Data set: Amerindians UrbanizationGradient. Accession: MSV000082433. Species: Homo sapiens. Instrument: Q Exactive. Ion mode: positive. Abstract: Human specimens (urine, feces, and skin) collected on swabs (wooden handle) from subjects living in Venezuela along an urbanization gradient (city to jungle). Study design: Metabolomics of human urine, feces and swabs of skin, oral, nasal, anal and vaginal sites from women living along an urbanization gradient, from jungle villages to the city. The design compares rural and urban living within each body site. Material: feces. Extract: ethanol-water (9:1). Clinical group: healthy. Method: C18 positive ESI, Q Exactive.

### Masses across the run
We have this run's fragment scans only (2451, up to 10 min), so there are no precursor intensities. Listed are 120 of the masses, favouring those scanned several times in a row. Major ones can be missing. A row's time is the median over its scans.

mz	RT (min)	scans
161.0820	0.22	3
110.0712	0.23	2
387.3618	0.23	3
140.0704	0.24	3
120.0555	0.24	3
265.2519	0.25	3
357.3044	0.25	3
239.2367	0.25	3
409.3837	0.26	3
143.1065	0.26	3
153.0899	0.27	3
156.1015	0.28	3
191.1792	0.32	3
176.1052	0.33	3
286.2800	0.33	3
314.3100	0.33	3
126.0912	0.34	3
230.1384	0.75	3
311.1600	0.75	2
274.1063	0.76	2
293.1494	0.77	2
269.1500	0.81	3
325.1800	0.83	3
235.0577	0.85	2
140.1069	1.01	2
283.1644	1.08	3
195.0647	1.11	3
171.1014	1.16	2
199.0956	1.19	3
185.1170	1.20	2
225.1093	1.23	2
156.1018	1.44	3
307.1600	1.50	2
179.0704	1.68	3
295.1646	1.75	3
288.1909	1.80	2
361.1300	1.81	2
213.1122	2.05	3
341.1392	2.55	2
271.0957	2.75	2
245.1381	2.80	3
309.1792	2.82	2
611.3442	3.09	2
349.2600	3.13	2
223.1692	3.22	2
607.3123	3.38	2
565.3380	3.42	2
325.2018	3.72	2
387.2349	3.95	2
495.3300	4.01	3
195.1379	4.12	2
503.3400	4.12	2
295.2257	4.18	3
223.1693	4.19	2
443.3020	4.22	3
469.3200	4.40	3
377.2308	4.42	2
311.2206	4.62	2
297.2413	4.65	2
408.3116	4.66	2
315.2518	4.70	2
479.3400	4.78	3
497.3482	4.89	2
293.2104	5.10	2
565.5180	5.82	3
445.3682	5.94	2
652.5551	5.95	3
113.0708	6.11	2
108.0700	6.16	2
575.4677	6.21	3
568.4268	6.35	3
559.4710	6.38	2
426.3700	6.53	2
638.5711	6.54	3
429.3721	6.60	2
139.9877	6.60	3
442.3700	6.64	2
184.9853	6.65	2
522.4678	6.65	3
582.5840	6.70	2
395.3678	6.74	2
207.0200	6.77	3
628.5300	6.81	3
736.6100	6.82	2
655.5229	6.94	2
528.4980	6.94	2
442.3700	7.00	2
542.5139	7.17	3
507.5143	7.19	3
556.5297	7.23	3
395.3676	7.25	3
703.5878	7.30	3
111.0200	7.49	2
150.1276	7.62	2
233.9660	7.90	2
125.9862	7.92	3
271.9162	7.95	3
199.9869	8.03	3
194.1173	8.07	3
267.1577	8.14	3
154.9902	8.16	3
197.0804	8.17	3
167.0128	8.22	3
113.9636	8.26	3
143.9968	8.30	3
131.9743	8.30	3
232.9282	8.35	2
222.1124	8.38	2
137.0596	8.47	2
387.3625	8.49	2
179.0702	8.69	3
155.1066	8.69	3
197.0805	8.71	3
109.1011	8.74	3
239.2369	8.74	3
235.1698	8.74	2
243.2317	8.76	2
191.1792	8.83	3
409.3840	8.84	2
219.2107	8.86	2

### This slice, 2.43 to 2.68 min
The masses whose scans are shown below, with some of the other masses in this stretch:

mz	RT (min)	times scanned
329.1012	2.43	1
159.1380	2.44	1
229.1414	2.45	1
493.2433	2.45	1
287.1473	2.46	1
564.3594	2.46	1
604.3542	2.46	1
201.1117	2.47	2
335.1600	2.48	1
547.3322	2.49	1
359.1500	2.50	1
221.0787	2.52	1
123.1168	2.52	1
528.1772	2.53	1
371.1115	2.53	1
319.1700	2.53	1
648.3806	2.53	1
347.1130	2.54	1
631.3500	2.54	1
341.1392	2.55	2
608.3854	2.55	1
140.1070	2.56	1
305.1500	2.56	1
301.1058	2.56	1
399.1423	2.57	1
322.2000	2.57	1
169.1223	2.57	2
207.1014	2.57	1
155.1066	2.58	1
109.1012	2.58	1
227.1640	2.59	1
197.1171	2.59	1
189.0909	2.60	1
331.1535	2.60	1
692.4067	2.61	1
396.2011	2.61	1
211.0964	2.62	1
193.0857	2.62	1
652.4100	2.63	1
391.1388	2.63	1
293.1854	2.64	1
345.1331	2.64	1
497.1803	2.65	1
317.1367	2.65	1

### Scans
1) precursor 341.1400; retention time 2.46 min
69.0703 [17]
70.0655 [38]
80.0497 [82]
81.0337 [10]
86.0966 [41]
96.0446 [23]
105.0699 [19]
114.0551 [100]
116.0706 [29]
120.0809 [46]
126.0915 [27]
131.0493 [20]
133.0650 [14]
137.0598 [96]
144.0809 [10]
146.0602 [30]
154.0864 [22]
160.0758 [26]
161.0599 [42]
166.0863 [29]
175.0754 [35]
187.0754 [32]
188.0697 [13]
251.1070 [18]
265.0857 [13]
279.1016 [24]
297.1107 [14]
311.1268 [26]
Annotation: Fragments with one fitting formula: 144.0809 C10H10N+, 120.0809 C8H10N+, 116.0706 C5H10NO2+, 114.0551 C5H8NO2+, 105.0699 C8H9+, 86.0966 C5H12N+, 80.0497 C5H6N+, 70.0655 C4H8N+, 69.0703 C5H9+. Formula: undetermined. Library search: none.

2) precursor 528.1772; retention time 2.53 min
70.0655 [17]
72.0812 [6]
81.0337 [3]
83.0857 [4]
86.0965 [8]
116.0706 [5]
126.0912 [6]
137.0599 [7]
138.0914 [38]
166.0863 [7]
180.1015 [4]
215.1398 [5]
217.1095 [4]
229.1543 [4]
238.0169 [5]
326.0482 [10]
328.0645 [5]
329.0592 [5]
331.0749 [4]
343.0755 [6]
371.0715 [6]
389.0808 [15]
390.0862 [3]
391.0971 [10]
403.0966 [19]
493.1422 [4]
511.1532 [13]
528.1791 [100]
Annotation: Losses from the precursor: NH3 to 511.1532. Fragments with one fitting formula: 116.0706 C5H10NO2+, 86.0965 C5H12N+, 83.0857 C6H11+, 72.0812 C4H10N+, 70.0655 C4H8N+. Formula candidates: C26H30N3O7S+ 0.10. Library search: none.

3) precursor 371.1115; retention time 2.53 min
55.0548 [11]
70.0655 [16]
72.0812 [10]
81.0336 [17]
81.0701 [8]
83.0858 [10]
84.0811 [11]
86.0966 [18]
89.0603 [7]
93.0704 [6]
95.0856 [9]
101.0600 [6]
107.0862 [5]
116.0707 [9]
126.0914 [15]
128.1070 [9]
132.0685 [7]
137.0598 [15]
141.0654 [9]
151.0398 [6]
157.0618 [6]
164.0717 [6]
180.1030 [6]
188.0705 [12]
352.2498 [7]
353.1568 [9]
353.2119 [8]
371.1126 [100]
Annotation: Fragments with one fitting formula: 141.0654 C6H9N2O2+, 116.0707 C5H10NO2+, 107.0862 C8H11+, 95.0856 C7H11+, 93.0704 C7H9+, 89.0603 C4H9O2+, 86.0966 C5H12N+, 84.0811 C5H10N+, 83.0858 C6H11+, 81.0701 C6H9+, 72.0812 C4H10N+, 70.0655 C4H8N+, 55.0548 C4H7+. Formula: undetermined. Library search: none.

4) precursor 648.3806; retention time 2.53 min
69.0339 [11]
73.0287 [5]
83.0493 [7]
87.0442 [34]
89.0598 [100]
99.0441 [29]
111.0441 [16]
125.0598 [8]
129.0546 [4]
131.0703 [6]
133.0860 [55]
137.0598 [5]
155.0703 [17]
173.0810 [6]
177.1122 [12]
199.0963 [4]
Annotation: Likely formula C28H54O15 ([M+NH4]+, ion C28H58NO15+).
Candidates for C28H54O15 [M+NH4]+, with the chance of each: 14% OCCOCCOCCOCCOCCOCCOC1COC2C(OCCOCCOCCOCCOCCO)COC12 (in silico); 86% not listed
Peak assignments: 69.0339 C4H5O+; 73.0287 C3H5O2+; 83.0493 C5H7O+; 87.0442 C4H7O2+; 89.0598 C4H9O2+; 99.0441 C5H7O2+; 111.0441 C6H7O2+; 125.0598 C7H9O2+; 129.0546 C6H9O3+; 131.0703 C6H11O3+; 137.0598 C8H9O2+; 155.0703 C8H11O3+; 173.0810 C8H13O4+; 177.1122 C8H17O4+; 199.0963 C10H15O4+

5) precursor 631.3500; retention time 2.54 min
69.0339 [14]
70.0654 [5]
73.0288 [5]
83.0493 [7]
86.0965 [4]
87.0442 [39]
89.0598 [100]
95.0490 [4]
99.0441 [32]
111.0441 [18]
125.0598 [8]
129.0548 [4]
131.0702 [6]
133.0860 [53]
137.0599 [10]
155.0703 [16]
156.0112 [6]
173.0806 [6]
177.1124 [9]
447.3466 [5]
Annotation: Elutes with scan 4, and together they fit one molecule, C28H54O15, as [M+NH4]+ there and [M+H]+ here. The ion is then C28H55O15+.
Candidates for C28H54O15 [M+H]+, with the chance of each: 17% OCCOCCOCCOCCOCCOCCOC1COC2C(OCCOCCOCCOCCOCCO)COC12 (in silico); 83% not listed
Peak assignments: 69.0339 C4H5O+; 73.0288 C3H5O2+; 83.0493 C5H7O+; 87.0442 C4H7O2+; 89.0598 C4H9O2+; 95.0490 C6H7O+; 99.0441 C5H7O2+; 111.0441 C6H7O2+; 125.0598 C7H9O2+; 129.0548 C6H9O3+; 131.0702 C6H11O3+; 137.0599 C8H9O2+; 155.0703 C8H11O3+; 173.0806 C8H13O4+; 177.1124 C8H17O4+

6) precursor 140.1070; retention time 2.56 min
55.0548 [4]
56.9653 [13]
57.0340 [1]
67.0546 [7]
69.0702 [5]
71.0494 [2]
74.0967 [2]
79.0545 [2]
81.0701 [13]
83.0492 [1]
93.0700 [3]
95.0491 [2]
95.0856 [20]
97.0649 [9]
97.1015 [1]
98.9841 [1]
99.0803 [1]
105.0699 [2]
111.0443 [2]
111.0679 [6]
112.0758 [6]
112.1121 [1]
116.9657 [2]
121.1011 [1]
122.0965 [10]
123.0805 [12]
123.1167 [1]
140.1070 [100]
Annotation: The ion is C8H14NO+.
Peak assignments: 55.0548 C4H7+ (loss of C4H7NO); 57.0340 C3H5O+ (loss of C5H9N); 67.0546 C5H7+ (loss of C3H7NO); 69.0702 C5H9+ (loss of C3H5NO); 71.0494 C4H7O+ (loss of C4H7N); 74.0967 C4H12N+ (loss of C4H2O); 79.0545 C6H7+ (loss of C2H7NO); 81.0701 C6H9+ (loss of C2H5NO); 83.0492 C5H7O+ (loss of C3H7N); 93.0700 C7H9+ (loss of CH5NO); 95.0491 C6H7O+ (loss of C2H7N); 95.0856 C7H11+ (loss of CH3NO); 97.0649 C6H9O+ (loss of C2H5N); 97.1015 C7H13+ (loss of HNCO); 99.0803 C6H11O+ (loss of C2H3N); 105.0699 C8H9+ (loss of H2O + NH3); 112.0758 C6H10NO+ (loss of C2H4); 112.1121 C7H14N+ (loss of CO); 122.0965 C8H12N+ (loss of H2O); 123.0805 C8H11O+ (loss of NH3); 140.1070 C8H14NO+ (precursor)

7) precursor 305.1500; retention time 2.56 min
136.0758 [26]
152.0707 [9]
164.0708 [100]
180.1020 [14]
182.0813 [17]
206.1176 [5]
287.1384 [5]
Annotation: The ion is C16H21N2O4+. Likely class: Pyridines and derivatives.
Peak assignments: 136.0758 C8H10NO+ (loss of C8H11NO3); 152.0707 C8H10NO2+ (loss of C8H11NO2); 164.0708 C9H10NO2+ (loss of C7H11NO2); 180.1020 C10H14NO2+ (loss of C6H7NO2); 182.0813 C9H12NO3+ (loss of C7H9NO); 206.1176 C12H16NO2+ (loss of C4H5NO2); 287.1384 C16H19N2O3+ (loss of H2O)

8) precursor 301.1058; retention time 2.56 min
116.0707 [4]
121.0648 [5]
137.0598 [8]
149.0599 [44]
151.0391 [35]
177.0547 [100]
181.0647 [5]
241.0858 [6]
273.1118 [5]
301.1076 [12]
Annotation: The ion is C17H17O5+.
Peak assignments: 121.0648 C8H9O+ (loss of C9H8O4); 137.0598 C8H9O2+ (loss of C9H8O3); 149.0599 C9H9O2+ (loss of C8H8O3); 151.0391 C8H7O3+ (loss of C9H10O2); 177.0547 C10H9O3+ (loss of C7H8O2); 181.0647 C13H9O+ (loss of C4H8O4); 241.0858 C15H13O3+ (loss of C2H4O2); 273.1118 C16H17O4+ (loss of CO); 301.1076 C17H17O5+ (precursor)

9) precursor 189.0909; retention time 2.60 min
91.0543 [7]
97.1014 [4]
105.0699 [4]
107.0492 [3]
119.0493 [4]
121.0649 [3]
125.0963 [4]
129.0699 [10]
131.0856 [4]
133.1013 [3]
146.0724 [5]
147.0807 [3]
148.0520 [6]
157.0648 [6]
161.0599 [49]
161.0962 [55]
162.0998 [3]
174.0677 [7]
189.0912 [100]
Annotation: The ion is C12H13O2+.
Peak assignments: 91.0543 C7H7+ (loss of C5H6O2); 105.0699 C8H9+ (loss of C4H4O2); 107.0492 C7H7O+ (loss of C5H6O); 119.0493 C8H7O+ (loss of C4H6O); 121.0649 C8H9O+ (loss of C4H4O); 129.0699 C10H9+ (loss of C2H4O2); 131.0856 C10H11+ (loss of C2H2O2); 147.0807 C10H11O+ (loss of C2H2O); 148.0520 C9H8O2+•; 157.0648 C11H9O+ (loss of CH4O); 161.0599 C10H9O2+ (loss of C2H4); 161.0962 C11H13O+ (loss of CO); 174.0677 C11H10O2+•; 189.0912 C12H13O2+ (precursor)

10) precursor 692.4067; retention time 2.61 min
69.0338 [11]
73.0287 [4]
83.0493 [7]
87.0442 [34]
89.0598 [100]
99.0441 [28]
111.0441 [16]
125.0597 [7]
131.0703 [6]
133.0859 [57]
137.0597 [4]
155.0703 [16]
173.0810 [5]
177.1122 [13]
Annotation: Likely formula C30H58O16 ([M+NH4]+, ion C30H62NO16+).
Peak assignments: 69.0338 C4H5O+; 73.0287 C3H5O2+; 83.0493 C5H7O+; 87.0442 C4H7O2+; 89.0598 C4H9O2+; 99.0441 C5H7O2+; 111.0441 C6H7O2+; 125.0597 C7H9O2+; 131.0703 C6H11O3+; 137.0597 C8H9O2+; 155.0703 C8H11O3+; 173.0810 C8H13O4+; 177.1122 C8H17O4+

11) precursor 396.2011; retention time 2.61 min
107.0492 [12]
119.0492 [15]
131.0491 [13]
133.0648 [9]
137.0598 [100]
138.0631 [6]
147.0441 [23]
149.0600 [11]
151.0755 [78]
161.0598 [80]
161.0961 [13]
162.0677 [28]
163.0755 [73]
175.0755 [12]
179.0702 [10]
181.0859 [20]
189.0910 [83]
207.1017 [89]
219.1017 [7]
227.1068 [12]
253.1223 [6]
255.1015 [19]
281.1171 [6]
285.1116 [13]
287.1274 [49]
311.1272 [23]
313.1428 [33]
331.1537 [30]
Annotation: [M+NH4]+ of C20H26O7, probably 4,7,9,9'-Tetrahydroxy-3,3'-dimethoxy-8-O-4'-neolignan, COc1cc(C(O)C(CO)Oc2ccc(CCCO)cc2OC)ccc1O.
Candidates for C20H26O7 [M+NH4]+, with the chance of each: 72% 4,7,9,9'-Tetrahydroxy-3,3'-dimethoxy-8-O-4'-neolignan, COc1cc(C(O)C(CO)Oc2ccc(CCCO)cc2OC)ccc1O; 28% not listed
Peak assignments: 107.0492 C7H7O+ hydroxybenzyl; 119.0492 C8H7O+; 131.0491 C9H7O+; 133.0648 C9H9O+; 137.0598 C8H9O2+; 147.0441 C9H7O2+; 149.0600 C9H9O2+; 151.0755 C9H11O2+; 161.0598 C10H9O2+; 161.0961 C11H13O+; 162.0677 C10H10O2+•; 163.0755 C10H11O2+; 175.0755 C11H11O2+; 179.0702 C10H11O3+; 181.0859 C10H13O3+ (piece *Oc1ccc(CCCO)cc1OC); 189.0910 C12H13O2+; 207.1017 C12H15O3+ (loss of C8H15NO4); 219.1017 C13H15O3+ (loss of C7H15NO4); 253.1223 C17H17O2+; 281.1171 C18H17O3+; 285.1116 C17H17O4+; 287.1274 C17H19O4+; 311.1272 C19H19O4+; 313.1428 C19H21O4+; 331.1537 C19H23O5+

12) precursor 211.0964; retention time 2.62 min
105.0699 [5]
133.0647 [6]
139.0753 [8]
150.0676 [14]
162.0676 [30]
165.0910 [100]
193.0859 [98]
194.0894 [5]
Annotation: Likely formula C11H14O4 ([M+H]+, ion C11H15O4+).
Candidates for C11H14O4 [M+H]+, with the chance of each: 15% Methylxanthoxylin, COc1cc(OC)c(C(C)=O)c(O)c1C; 11% Bancroftinone, COc1cc(O)c(C(C)=O)c(OC)c1C; 5% Dehydromadisone, CCc1c(O)cc(OC)c(C(C)=O)c1O; 69% not listed
Peak assignments: 105.0699 C8H9+ (loss of C3H6O4); 133.0647 C9H9O+ (loss of C2H6O3); 139.0753 C8H11O2+ (loss of C3H4O2); 150.0676 C9H10O2+•; 162.0676 C10H10O2+•; 165.0910 C10H13O2+ (loss of CH2O2); 193.0859 C11H13O3+ (loss of H2O)

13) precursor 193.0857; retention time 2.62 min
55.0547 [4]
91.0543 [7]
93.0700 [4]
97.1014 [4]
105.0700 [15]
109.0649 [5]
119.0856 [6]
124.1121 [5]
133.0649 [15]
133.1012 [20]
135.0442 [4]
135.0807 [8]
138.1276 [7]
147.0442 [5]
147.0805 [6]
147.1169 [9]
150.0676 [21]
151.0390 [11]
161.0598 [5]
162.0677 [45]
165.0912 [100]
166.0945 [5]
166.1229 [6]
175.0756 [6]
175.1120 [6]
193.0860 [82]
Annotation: Appears at about the same time as scan 12, and together they fit one molecule, C11H14O4, as [M+H]+ there and [M+H-H2O]+ here. That would make the ion C11H13O3+.
Peak assignments: 55.0547 C4H7+ (loss of C7H6O3); 91.0543 C7H7+ (loss of C4H6O3); 93.0700 C7H9+ (loss of C4H4O3); 105.0700 C8H9+ (loss of C3H4O3); 109.0649 C7H9O+ (loss of C4H4O2); 119.0856 C9H11+ (loss of C2H2O3); 133.0649 C9H9O+ (loss of C2H4O2); 135.0442 C8H7O2+ (loss of C3H6O); 135.0807 C9H11O+ (loss of C2H2O2); 147.0442 C9H7O2+ (loss of C2H6O); 147.0805 C10H11O+ (loss of CH2O2); 150.0676 C9H10O2+•; 151.0390 C8H7O3+ (loss of C3H6); 161.0598 C10H9O2+ (loss of CH4O); 162.0677 C10H10O2+•; 165.0912 C10H13O2+ (loss of CO); 175.0756 C11H11O2+ (loss of H2O); 193.0860 C11H13O3+ (precursor)

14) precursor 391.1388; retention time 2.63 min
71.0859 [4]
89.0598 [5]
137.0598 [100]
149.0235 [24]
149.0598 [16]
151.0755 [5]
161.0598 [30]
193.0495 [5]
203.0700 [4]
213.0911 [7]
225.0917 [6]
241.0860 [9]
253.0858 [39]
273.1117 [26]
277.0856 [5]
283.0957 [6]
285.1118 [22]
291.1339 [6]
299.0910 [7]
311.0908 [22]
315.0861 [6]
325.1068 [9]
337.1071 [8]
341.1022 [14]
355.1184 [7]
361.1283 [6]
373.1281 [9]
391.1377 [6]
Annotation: Likely formula C20H22O8 ([M+H]+, ion C20H23O8+).
Candidates for C20H22O8 [M+H]+, with the chance of each: 14% COc1cc(C2Oc3c(OC)cc(C(=O)C(O)CO)cc3C2CO)ccc1O; 86% not listed
Peak assignments: 71.0859 C5H11+; 89.0598 C4H9O2+; 137.0598 C8H9O2+; 149.0235 C8H5O3+; 149.0598 C9H9O2+; 151.0755 C9H11O2+; 161.0598 C10H9O2+; 193.0495 C10H9O4+ (loss of C10H14O4); 203.0700 C12H11O3+ (loss of C8H12O5); 213.0911 C14H13O2+ (loss of C6H10O6); 225.0917 C15H13O2+ (loss of C5H10O6); 241.0860 C15H13O3+ (loss of C5H10O5); 253.0858 C16H13O3+ (loss of C4H10O5); 273.1117 C16H17O4+ (loss of C4H6O4); 277.0856 C18H13O3+; 283.0957 C17H15O4+ (loss of C3H8O4); 285.1118 C17H17O4+ (loss of C3H6O4); 299.0910 C17H15O5+ (loss of C3H8O3); 311.0908 C18H15O5+; 315.0861 C17H15O6+ (loss of C3H8O2); 325.1068 C19H17O5+; 337.1071 C20H17O5+ (loss of 3 H2O); 341.1022 C19H17O6+; 355.1184 C20H19O6+ (loss of 2 H2O); 361.1283 C19H21O7+ (loss of CH2O); 373.1281 C20H21O7+ (loss of H2O); 391.1377 C20H23O8+ (precursor)

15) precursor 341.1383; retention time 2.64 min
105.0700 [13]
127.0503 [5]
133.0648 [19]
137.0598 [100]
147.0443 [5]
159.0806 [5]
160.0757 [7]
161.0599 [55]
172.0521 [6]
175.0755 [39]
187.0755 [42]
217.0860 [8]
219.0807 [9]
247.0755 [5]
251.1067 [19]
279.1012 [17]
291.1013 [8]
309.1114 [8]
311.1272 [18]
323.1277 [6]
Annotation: The ion is C20H21O5+.
Peak assignments: 105.0700 C8H9+; 133.0648 C9H9O+; 137.0598 C8H9O2+; 147.0443 C9H7O2+ (loss of C11H14O3); 159.0806 C11H11O+ (loss of C9H10O4); 161.0599 C10H9O2+ (loss of C10H12O3); 175.0755 C11H11O2+ (loss of C9H10O3); 187.0755 C12H11O2+ (loss of C8H10O3); 217.0860 C13H13O3+ (loss of C7H8O2); 219.0807 C16H11O+ (loss of C4H10O4); 247.0755 C17H11O2+; 251.1067 C17H15O2+ (loss of C3H6O3); 279.1012 C18H15O3+ (loss of C2H6O2); 291.1013 C19H15O3+; 309.1114 C19H17O4+ (loss of CH4O); 311.1272 C19H19O4+ (loss of CH2O); 323.1277 C20H19O4+ (loss of H2O)

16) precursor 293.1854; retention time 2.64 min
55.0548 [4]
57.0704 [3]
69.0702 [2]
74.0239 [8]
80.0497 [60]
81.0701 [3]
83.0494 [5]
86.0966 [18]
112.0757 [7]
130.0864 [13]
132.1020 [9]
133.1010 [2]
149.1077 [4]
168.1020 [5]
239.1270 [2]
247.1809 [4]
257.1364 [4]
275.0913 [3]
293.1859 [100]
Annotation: The ion is C16H25N2O3+. Likely class: Carboxylic acids and derivatives.
Peak assignments: 55.0548 C4H7+; 57.0704 C4H9+; 69.0702 C5H9+; 74.0239 C2H4NO2+; 80.0497 C5H6N+; 81.0701 C6H9+; 83.0494 C5H7O+; 86.0966 C5H12N+; 112.0757 C6H10NO+ (loss of C10H15NO2); 130.0864 C6H12NO2+ (loss of C10H13NO); 132.1020 C6H14NO2+ (loss of C10H11NO); 149.1077 C9H13N2+ (loss of C7H12O3); 168.1020 C9H14NO2+ (loss of C7H11NO); 247.1809 C15H23N2O+ (loss of CH2O2); 293.1859 C16H25N2O3+ (precursor)

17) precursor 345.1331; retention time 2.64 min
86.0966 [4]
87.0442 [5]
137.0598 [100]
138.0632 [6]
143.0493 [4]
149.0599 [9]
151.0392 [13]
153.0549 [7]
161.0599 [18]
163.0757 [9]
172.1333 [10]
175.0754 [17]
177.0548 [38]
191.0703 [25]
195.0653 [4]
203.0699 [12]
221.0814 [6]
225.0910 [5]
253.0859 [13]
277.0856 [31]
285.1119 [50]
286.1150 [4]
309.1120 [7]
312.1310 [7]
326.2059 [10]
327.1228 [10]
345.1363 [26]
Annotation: Likely formula C19H20O6 ([M+H]+, ion C19H21O6+).
Peak assignments: 87.0442 C4H7O2+; 137.0598 C8H9O2+; 143.0493 C10H7O+; 149.0599 C9H9O2+ (loss of C10H12O4); 151.0392 C8H7O3+ (loss of C11H14O3); 153.0549 C8H9O3+ (loss of C11H12O3); 161.0599 C10H9O2+ (loss of C9H12O4); 163.0757 C10H11O2+ (loss of C9H10O4); 175.0754 C11H11O2+ (loss of C8H10O4); 177.0548 C10H9O3+ (loss of C9H12O3); 191.0703 C11H11O3+ (loss of C8H10O3); 195.0653 C10H11O4+ (loss of C9H10O2); 203.0699 C12H11O3+ (loss of C7H10O3); 221.0814 C12H13O4+ (loss of C7H8O2); 225.0910 C15H13O2+ (loss of C4H8O4); 253.0859 C16H13O3+ (loss of C3H8O3); 277.0856 C18H13O3+; 285.1119 C17H17O4+ (loss of C2H4O2); 309.1120 C19H17O4+ (loss of 2 H2O); 327.1228 C19H19O5+ (loss of H2O); 345.1363 C19H21O6+ (precursor)

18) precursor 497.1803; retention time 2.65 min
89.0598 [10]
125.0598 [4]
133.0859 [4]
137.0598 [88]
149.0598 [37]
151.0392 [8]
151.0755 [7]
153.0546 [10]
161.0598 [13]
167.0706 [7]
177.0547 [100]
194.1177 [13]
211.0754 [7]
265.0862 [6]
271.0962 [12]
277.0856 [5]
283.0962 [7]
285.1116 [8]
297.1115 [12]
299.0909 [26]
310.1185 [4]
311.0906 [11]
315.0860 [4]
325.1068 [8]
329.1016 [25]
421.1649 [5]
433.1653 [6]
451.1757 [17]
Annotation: Likely formula C27H28O9 ([M+H]+, ion C27H29O9+).
Peak assignments: 89.0598 C4H9O2+; 125.0598 C7H9O2+; 137.0598 C8H9O2+; 149.0598 C9H9O2+; 151.0392 C8H7O3+; 151.0755 C9H11O2+; 153.0546 C8H9O3+; 161.0598 C10H9O2+; 167.0706 C9H11O3+; 177.0547 C10H9O3+; 211.0754 C14H11O2+; 265.0862 C17H13O3+; 271.0962 C16H15O4+; 277.0856 C18H13O3+; 283.0962 C17H15O4+; 285.1116 C17H17O4+; 297.1115 C18H17O4+; 299.0909 C17H15O5+ (loss of C10H14O4); 311.0906 C18H15O5+ (loss of C9H14O4); 315.0860 C17H15O6+ (loss of C10H14O3); 325.1068 C19H17O5+ (loss of C8H12O4); 329.1016 C18H17O6+ (loss of C9H12O3); 421.1649 C25H25O6+ (loss of C2H4O3); 433.1653 C26H25O6+ (loss of CH2O2 + H2O); 451.1757 C26H27O7+ (loss of CH2O2)

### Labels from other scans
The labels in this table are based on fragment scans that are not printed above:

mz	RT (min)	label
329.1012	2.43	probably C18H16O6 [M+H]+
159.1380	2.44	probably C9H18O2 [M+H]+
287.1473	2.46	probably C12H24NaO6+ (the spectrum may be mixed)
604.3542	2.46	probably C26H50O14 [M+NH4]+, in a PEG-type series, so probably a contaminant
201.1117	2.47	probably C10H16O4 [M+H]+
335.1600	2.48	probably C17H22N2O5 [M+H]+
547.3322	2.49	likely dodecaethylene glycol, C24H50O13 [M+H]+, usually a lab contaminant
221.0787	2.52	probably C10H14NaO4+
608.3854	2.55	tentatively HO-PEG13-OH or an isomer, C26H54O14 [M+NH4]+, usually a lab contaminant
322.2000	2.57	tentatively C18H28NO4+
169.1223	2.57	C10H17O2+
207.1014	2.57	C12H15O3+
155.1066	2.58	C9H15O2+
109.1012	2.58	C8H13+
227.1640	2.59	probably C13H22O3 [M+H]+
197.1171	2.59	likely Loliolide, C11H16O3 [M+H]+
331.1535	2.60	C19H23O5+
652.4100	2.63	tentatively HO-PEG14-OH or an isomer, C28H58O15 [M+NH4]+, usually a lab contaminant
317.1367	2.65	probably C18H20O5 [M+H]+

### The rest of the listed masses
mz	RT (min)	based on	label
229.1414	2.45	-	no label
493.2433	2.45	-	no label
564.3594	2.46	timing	probably [M+NH4]+ of the molecule that gives 547.3322 (likely dodecaethylene glycol), usually a lab contaminant
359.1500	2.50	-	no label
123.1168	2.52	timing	probably [M+H-2H2O]+ of the molecule that gives 159.1380 (C9H18O2)
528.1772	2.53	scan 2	no label
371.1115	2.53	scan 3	no label
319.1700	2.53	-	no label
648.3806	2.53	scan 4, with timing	probably [M+NH4]+ of the molecule that gives 631.3500 (C28H54O15)
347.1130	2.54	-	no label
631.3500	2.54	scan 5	probably C28H54O15 [M+H]+
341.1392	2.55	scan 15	C20H21O5+
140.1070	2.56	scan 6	C8H14NO+
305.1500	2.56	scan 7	C16H21N2O4+
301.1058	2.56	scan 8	C17H17O5+
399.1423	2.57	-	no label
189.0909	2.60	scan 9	C12H13O2+
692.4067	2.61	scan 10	probably C30H58O16 [M+NH4]+, in a PEG-type series, so probably a contaminant
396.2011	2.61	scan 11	likely 4,7,9,9'-Tetrahydroxy-3,3'-dimethoxy-8-O-4'-neolignan, C20H26O7 [M+NH4]+
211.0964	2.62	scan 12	probably C11H14O4 [M+H]+
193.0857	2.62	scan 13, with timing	probably [M+H-H2O]+ of the molecule that gives 211.0964 (C11H14O4)
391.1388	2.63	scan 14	probably C20H22O8 [M+H]+
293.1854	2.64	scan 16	C16H25N2O3+
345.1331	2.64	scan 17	probably C19H20O6 [M+H]+
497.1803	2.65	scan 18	probably C27H28O9 [M+H]+

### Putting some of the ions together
- At 2.44 min, 2 masses probably come from one molecule, C9H18O2: 159.1380 [M+H]+ and 123.1168 [M+H-2H2O]+.
- At 2.49 min, 2 masses probably come from one molecule, likely dodecaethylene glycol (C24H50O13), usually a lab contaminant: 547.3322 [M+H]+ and 564.3594 [M+NH4]+.
- At 2.54 min, 2 masses probably come from one molecule, C28H54O15: 631.3500 [M+H]+ and 648.3806 [M+NH4]+.
- At 2.62 min, 2 masses probably come from one molecule, C11H14O4: 211.0964 [M+H]+ and 193.0857 [M+H-H2O]+.